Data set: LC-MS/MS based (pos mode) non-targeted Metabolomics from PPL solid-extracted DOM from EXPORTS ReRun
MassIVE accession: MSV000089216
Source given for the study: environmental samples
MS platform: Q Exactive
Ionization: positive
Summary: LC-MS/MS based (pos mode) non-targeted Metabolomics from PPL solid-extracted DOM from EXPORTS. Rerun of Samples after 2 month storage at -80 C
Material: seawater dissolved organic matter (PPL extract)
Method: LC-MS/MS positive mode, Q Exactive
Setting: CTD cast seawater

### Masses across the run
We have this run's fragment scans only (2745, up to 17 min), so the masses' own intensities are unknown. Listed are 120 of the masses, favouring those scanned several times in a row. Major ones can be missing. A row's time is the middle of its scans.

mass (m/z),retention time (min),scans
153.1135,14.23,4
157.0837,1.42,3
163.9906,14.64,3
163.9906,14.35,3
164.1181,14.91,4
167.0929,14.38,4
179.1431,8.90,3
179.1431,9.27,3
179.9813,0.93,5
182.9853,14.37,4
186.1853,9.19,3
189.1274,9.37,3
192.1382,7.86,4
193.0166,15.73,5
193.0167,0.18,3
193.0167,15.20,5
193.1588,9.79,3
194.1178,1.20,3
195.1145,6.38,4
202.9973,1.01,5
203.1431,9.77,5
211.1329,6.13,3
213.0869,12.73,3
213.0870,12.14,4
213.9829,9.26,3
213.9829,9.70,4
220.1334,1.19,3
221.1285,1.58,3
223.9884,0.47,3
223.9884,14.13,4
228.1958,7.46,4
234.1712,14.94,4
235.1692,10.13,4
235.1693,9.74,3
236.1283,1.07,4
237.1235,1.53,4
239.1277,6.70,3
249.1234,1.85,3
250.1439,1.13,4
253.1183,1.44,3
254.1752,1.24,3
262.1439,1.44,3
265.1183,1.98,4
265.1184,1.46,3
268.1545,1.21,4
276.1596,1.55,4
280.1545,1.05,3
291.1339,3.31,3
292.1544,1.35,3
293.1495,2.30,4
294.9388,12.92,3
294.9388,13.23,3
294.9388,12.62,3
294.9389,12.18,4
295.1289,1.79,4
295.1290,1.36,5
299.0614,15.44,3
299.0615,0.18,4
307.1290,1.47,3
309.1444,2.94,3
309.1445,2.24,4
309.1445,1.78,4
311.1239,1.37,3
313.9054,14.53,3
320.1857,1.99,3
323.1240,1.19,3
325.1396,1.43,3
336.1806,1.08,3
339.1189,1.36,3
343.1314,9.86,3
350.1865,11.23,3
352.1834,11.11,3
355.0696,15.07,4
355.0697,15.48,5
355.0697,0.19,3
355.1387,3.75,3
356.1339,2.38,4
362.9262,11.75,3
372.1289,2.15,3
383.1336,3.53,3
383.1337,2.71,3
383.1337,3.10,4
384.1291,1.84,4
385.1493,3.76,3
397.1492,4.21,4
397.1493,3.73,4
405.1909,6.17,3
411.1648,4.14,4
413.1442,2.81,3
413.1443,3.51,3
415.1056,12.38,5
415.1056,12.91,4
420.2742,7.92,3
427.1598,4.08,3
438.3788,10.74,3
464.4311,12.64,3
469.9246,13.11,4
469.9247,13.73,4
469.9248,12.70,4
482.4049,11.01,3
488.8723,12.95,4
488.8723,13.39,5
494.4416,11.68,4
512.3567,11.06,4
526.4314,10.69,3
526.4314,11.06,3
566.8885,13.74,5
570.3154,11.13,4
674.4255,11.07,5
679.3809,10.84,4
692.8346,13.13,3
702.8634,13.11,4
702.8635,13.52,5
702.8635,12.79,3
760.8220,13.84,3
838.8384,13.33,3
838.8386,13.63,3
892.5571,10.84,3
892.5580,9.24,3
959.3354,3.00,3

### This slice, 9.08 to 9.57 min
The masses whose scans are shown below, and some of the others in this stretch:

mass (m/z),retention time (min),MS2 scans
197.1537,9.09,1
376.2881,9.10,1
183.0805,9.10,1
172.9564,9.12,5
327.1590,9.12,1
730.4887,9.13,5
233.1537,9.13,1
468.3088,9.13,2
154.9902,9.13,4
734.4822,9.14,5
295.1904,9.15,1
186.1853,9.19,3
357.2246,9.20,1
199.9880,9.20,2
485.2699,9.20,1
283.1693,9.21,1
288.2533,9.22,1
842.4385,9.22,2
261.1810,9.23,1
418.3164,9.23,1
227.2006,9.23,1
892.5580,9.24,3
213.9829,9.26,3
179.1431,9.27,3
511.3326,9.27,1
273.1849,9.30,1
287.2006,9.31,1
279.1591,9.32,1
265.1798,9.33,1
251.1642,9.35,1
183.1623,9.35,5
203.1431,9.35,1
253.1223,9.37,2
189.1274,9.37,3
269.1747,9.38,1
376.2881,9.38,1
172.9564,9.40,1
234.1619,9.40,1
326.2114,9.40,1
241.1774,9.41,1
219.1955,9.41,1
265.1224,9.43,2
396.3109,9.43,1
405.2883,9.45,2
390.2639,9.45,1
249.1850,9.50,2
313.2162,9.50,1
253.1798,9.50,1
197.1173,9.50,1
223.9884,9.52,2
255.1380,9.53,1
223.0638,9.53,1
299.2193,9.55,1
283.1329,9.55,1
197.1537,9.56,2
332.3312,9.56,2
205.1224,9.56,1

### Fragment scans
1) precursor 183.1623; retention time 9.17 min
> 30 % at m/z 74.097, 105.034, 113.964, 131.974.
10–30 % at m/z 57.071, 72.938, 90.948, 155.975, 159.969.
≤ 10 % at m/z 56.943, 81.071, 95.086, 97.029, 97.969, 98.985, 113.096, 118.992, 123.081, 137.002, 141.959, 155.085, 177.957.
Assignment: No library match. No formula scored well. Low-mass fragments fit 74.097 C4H12N+.

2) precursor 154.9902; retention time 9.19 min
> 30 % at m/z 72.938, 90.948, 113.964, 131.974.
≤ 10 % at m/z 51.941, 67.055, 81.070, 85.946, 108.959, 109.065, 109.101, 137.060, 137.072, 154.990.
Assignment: Reads as inorganic or metal-containing ion.

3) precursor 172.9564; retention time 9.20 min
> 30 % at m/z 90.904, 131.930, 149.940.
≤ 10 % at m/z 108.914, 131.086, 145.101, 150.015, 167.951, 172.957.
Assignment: Reads as inorganic or metal-containing ion.

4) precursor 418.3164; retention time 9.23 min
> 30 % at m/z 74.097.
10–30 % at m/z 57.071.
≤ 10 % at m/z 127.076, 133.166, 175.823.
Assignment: The ion is C22H44NO6+.
Peak formulas, by exact mass: 74.097 = C4H12N+ | 57.071 = C4H9+

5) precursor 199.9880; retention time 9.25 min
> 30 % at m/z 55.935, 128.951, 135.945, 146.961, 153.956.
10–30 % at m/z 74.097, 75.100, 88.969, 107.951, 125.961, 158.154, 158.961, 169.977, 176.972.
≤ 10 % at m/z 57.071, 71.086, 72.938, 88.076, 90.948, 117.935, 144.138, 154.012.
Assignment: Reads as inorganic or metal-containing ion.

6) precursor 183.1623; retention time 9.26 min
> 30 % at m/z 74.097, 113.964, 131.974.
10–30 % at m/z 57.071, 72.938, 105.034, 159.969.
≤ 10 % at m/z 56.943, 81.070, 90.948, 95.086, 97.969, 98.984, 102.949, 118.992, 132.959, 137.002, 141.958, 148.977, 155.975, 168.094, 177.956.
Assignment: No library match. No formula scored well. Low-mass fragments fit 74.097 C4H12N+.

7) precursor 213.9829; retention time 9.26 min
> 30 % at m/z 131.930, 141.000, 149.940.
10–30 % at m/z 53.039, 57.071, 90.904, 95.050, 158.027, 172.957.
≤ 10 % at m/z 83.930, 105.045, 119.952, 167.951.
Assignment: Reads as inorganic or metal-containing ion. This scan alone may not settle the call.

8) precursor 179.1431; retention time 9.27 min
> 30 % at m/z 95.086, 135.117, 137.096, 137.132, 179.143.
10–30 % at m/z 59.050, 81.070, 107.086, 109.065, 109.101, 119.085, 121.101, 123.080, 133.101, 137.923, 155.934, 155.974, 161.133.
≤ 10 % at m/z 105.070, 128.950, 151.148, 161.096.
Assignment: C12H19O+; most likely C12H18O as [M+H]+. No structure assigned.
Peak formulas, by exact mass: 179.143 = C12H19O+ precursor | 161.133 = C12H17+ (loss of H2O) | 151.148 = C11H19+ (loss of CO) | 137.132 = C10H17+ (loss of C2H2O) | 137.096 = C9H13O+ (loss of C3H6) | 135.117 = C10H15+ (loss of C2H4O) | 133.101 = C10H13+ (loss of C2H6O) | 123.080 = C8H11O+ (loss of C4H8) | 121.101 = C9H13+ (loss of C3H6O) | 119.085 = C9H11+ (loss of C3H8O) | 109.101 = C8H13+ (loss of C4H6O) | 109.065 = C7H9O+ (loss of C5H10) | 107.086 = C8H11+ (loss of C4H8O) | 105.070 = C8H9+ (loss of C4H10O) | 95.086 = C7H11+ (loss of C5H8O) | 81.070 = C6H9+ (loss of C6H10O) | 59.050 = C3H7O+

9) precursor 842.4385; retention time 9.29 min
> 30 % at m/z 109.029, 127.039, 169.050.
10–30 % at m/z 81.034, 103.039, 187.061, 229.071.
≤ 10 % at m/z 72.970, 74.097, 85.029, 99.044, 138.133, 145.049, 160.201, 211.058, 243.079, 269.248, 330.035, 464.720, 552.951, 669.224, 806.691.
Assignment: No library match. No formula scored well. Low-mass fragments fit 169.050 C8H9O4+, 127.039 C6H7O3+, 109.029 C6H5O2+, 103.039 C4H7O3+, 99.044 C5H7O2+, 85.029 C4H5O2+, 81.034 C5H5O+.

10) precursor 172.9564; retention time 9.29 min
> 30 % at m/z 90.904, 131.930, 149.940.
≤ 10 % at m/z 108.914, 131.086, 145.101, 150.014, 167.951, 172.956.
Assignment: Reads as inorganic or metal-containing ion.

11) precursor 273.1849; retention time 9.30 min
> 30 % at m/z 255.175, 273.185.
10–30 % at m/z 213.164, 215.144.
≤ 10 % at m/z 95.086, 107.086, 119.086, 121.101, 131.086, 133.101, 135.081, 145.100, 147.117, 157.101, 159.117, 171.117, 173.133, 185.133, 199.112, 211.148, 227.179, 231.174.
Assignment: The ion is C18H25O2+.
Ranked candidates for C18H24O2 [M+H]+: 0.05 CC(=CC=CC(C)=CC(=O)O)C=C1CCCC(C)=C1C | 0.05 CC(=O)C=CC=C(C)C=CC12OC1(C)C=CCC2(C)C (in silico) | 0.90 other
Peak formulas, by exact mass: 273.185 = C18H25O2+ precursor | 255.175 = C18H23O+ (loss of H2O) | 231.174 = C16H23O+ (loss of C2H2O) | 215.144 = C15H19O+ (loss of C3H6O) | 213.164 = C16H21+ (loss of C2H4O2) | 211.148 = C16H19+ (loss of C2H6O2) | 199.112 = C14H15O+ (loss of C4H10O) | 185.133 = C14H17+ (loss of C4H8O2) | 173.133 = C13H17+ | 171.117 = C13H15+ | 159.117 = C12H15+ | 157.101 = C12H13+ | 147.117 = C11H15+ | 135.081 = C9H11O+ | 133.101 = C10H13+ | 131.086 = C10H11+ | 121.101 = C9H13+ | 119.086 = C9H11+ | 107.086 = C8H11+ | 95.086 = C7H11+

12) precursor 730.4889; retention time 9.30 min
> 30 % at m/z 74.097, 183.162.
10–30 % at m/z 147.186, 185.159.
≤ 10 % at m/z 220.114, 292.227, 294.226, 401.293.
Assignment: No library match. Tentative formulas, best first: C42H68NO9+, score 0.49. Low-mass fragments fit 74.097 C4H12N+.

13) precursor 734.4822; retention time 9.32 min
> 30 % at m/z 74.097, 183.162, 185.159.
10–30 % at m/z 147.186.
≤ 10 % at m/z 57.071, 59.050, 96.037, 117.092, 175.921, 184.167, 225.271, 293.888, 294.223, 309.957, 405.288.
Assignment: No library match. No formula scored well. Low-mass fragments fit 74.097 C4H12N+, 59.050 C3H7O+.

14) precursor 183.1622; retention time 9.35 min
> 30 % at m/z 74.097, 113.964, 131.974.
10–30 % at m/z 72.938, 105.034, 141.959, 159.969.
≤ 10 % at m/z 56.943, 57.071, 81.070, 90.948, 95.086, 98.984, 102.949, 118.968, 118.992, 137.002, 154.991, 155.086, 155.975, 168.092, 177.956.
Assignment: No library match. No formula scored well. Low-mass fragments fit 74.097 C4H12N+.

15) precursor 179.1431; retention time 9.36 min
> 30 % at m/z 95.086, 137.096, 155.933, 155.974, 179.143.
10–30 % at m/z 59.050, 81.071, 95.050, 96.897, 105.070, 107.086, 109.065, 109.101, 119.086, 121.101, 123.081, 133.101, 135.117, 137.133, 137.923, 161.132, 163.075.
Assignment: C12H19O+; most likely C12H18O as [M+H]+. No structure assigned.
Peak formulas, by exact mass: 179.143 = C12H19O+ precursor | 161.132 = C12H17+ (loss of H2O) | 137.133 = C10H17+ (loss of C2H2O) | 137.096 = C9H13O+ (loss of C3H6) | 135.117 = C10H15+ (loss of C2H4O) | 133.101 = C10H13+ (loss of C2H6O) | 123.081 = C8H11O+ (loss of C4H8) | 121.101 = C9H13+ (loss of C3H6O) | 119.086 = C9H11+ (loss of C3H8O) | 109.101 = C8H13+ (loss of C4H6O) | 109.065 = C7H9O+ (loss of C5H10) | 107.086 = C8H11+ (loss of C4H8O) | 105.070 = C8H9+ (loss of C4H10O) | 95.086 = C7H11+ (loss of C5H8O) | 95.050 = C6H7O+ (loss of C6H12) | 81.071 = C6H9+ (loss of C6H10O) | 59.050 = C3H7O+

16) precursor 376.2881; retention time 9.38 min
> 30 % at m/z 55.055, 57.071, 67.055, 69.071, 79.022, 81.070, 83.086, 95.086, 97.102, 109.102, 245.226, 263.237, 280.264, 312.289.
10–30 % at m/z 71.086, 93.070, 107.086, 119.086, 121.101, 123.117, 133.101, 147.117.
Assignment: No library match. Tentative formulas, best first: C20H42NO3S+, score 0.44. Low-mass fragments fit 147.117 C11H15+, 133.101 C10H13+, 123.117 C9H15+, 121.101 C9H13+, 119.086 C9H11+, 109.102 C8H13+, 107.086 C8H11+, 97.102 C7H13+, 95.086 C7H11+, 93.070 C7H9+, 83.086 C6H11+, 81.070 C6H9+, 71.086 C5H11+, 69.071 C5H9+, 67.055 C5H7+.

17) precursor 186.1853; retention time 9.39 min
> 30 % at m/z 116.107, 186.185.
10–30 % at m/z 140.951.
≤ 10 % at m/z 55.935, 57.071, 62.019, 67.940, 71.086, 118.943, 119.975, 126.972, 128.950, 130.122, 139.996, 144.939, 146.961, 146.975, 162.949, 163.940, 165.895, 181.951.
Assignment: C11H24NO+; most likely C11H23NO as [M+H]+. No structure assigned.

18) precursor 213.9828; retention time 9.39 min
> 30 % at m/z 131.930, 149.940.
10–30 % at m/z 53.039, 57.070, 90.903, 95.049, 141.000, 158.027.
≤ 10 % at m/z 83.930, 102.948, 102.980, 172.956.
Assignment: Reads as inorganic or metal-containing ion. This scan alone may not settle the call.

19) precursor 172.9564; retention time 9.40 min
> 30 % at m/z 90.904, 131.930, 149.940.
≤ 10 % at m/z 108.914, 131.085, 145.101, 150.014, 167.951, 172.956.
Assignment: Reads as inorganic or metal-containing ion.

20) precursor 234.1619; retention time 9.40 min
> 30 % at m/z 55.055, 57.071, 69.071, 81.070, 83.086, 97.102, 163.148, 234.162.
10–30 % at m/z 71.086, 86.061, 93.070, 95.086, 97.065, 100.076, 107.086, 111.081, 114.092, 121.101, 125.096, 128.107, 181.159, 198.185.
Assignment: Best ion formula, uncertain: C12H25ClNO+.
Ranked candidates for C12H24ClNO [M+H]+: 0.37 12-chlorododecanamide, NC(=O)CCCCCCCCCCCCl | 0.63 other
Peak formulas, by exact mass: 234.162 = C12H25ClNO+ precursor | 198.185 = C12H24NO+ (loss of HCl) | 128.107 = C7H14NO+ | 125.096 = C8H13O+ | 121.101 = C9H13+ | 114.092 = C6H12NO+ | 111.081 = C7H11O+ | 107.086 = C8H11+ | 100.076 = C5H10NO+ | 97.102 = C7H13+ | 97.065 = C6H9O+ | 95.086 = C7H11+ | 93.070 = C7H9+ | 86.061 = C4H8NO+ | 83.086 = C6H11+ | 81.070 = C6H9+ | 71.086 = C5H11+ | 69.071 = C5H9+ | 57.071 = C4H9+ | 55.055 = C4H7+

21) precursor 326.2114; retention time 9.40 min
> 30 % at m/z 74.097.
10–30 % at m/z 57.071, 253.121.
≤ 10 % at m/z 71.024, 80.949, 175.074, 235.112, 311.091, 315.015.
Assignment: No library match. Tentative formulas, best first: C21H28NO2+, score 0.52. Top candidate: [M+H]+ of C21H27NO2. Assuming C21H28NO2+: fragment formulas: 74.097 C4H12N+, 57.071 C4H9+.

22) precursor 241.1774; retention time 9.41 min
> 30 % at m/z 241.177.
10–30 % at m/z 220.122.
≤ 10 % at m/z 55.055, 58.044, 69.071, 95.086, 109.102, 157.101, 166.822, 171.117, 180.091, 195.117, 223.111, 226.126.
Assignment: The ion is C12H26NaO3+. This ion alone may not settle the call.

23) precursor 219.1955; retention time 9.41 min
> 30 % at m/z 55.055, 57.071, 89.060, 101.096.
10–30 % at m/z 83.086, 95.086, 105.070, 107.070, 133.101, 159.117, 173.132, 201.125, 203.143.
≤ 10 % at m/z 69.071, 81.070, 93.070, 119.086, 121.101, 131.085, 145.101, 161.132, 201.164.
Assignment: C12H27O3+; most likely C12H26O3 as [M+H]+. No structure assigned. Class: Organooxygen compounds.
Peak formulas, by exact mass: 121.101 = C9H13+ | 107.070 = C4H11O3+ | 101.096 = C6H13O+ | 95.086 = C7H11+ | 93.070 = C7H9+ | 83.086 = C6H11+ | 81.070 = C6H9+ | 69.071 = C5H9+ | 57.071 = C4H9+ | 55.055 = C4H7+

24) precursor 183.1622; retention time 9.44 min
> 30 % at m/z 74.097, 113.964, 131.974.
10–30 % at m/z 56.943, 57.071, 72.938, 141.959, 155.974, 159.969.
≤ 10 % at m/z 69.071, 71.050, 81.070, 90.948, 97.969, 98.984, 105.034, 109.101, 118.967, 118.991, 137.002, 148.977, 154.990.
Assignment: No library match. No formula scored well. Low-mass fragments fit 74.097 C4H12N+.

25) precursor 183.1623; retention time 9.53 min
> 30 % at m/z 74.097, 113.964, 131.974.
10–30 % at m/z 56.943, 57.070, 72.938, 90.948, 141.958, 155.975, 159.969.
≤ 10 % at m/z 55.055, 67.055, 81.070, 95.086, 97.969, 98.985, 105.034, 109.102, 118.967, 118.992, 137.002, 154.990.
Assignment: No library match. No formula scored well. Low-mass fragments fit 109.102 C8H13+, 74.097 C4H12N+.

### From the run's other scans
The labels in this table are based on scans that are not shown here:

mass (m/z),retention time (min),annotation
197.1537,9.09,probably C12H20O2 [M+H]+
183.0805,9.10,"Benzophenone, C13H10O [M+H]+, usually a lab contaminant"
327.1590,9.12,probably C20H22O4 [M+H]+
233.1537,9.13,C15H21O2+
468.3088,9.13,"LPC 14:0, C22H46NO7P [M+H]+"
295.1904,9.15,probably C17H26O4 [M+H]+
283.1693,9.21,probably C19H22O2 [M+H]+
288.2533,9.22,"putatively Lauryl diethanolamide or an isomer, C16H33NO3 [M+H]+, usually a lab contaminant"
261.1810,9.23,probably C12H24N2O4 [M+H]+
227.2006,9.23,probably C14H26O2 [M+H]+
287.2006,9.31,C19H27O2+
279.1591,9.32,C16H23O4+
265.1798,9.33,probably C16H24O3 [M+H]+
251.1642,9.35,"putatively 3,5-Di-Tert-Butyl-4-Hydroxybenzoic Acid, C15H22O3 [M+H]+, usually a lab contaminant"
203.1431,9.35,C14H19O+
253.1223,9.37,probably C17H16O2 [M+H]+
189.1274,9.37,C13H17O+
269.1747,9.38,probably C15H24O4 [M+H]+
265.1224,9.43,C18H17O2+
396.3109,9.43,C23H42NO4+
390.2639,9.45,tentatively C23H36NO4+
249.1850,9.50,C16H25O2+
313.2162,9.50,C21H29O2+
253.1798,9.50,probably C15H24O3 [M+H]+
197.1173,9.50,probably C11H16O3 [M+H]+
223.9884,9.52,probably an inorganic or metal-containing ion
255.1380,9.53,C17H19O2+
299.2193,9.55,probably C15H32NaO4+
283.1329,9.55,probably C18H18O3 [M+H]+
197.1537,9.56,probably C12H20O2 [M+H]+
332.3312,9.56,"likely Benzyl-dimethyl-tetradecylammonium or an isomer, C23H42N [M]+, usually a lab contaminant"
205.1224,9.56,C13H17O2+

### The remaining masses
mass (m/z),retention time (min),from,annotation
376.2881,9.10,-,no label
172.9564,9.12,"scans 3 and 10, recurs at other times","probably an inorganic or metal-containing ion (perhaps background, or a peak's tail)"
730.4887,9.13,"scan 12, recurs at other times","no label (perhaps background, or a peak's tail)"
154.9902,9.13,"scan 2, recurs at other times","probably an inorganic or metal-containing ion (perhaps background, or a peak's tail)"
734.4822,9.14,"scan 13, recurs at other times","no label (perhaps background, or a peak's tail)"
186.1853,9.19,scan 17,probably C11H23NO [M+H]+
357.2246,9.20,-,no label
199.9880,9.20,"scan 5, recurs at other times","probably an inorganic or metal-containing ion (perhaps background, or a peak's tail)"
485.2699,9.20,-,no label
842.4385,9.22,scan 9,no label
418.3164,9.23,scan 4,C22H44NO6+
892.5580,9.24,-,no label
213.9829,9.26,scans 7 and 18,probably an inorganic or metal-containing ion
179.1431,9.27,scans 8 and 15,probably C12H18O [M+H]+
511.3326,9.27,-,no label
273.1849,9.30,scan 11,C18H25O2+
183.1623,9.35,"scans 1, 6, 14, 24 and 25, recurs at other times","no label (perhaps background, or a peak's tail)"
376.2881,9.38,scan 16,no label
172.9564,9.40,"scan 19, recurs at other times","probably an inorganic or metal-containing ion (perhaps background, or a peak's tail)"
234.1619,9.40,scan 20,tentatively C12H25ClNO+
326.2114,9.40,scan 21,no label
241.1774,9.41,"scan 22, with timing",probably [M+Na]+ of the molecule that gives 219.1955 (C12H26O3)
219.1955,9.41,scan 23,probably C12H26O3 [M+H]+
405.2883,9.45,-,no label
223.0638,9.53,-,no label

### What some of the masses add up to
- At 9.41 min, 2 masses probably come from one molecule, C12H26O3: 219.1955 [M+H]+ and 241.1774 [M+Na]+.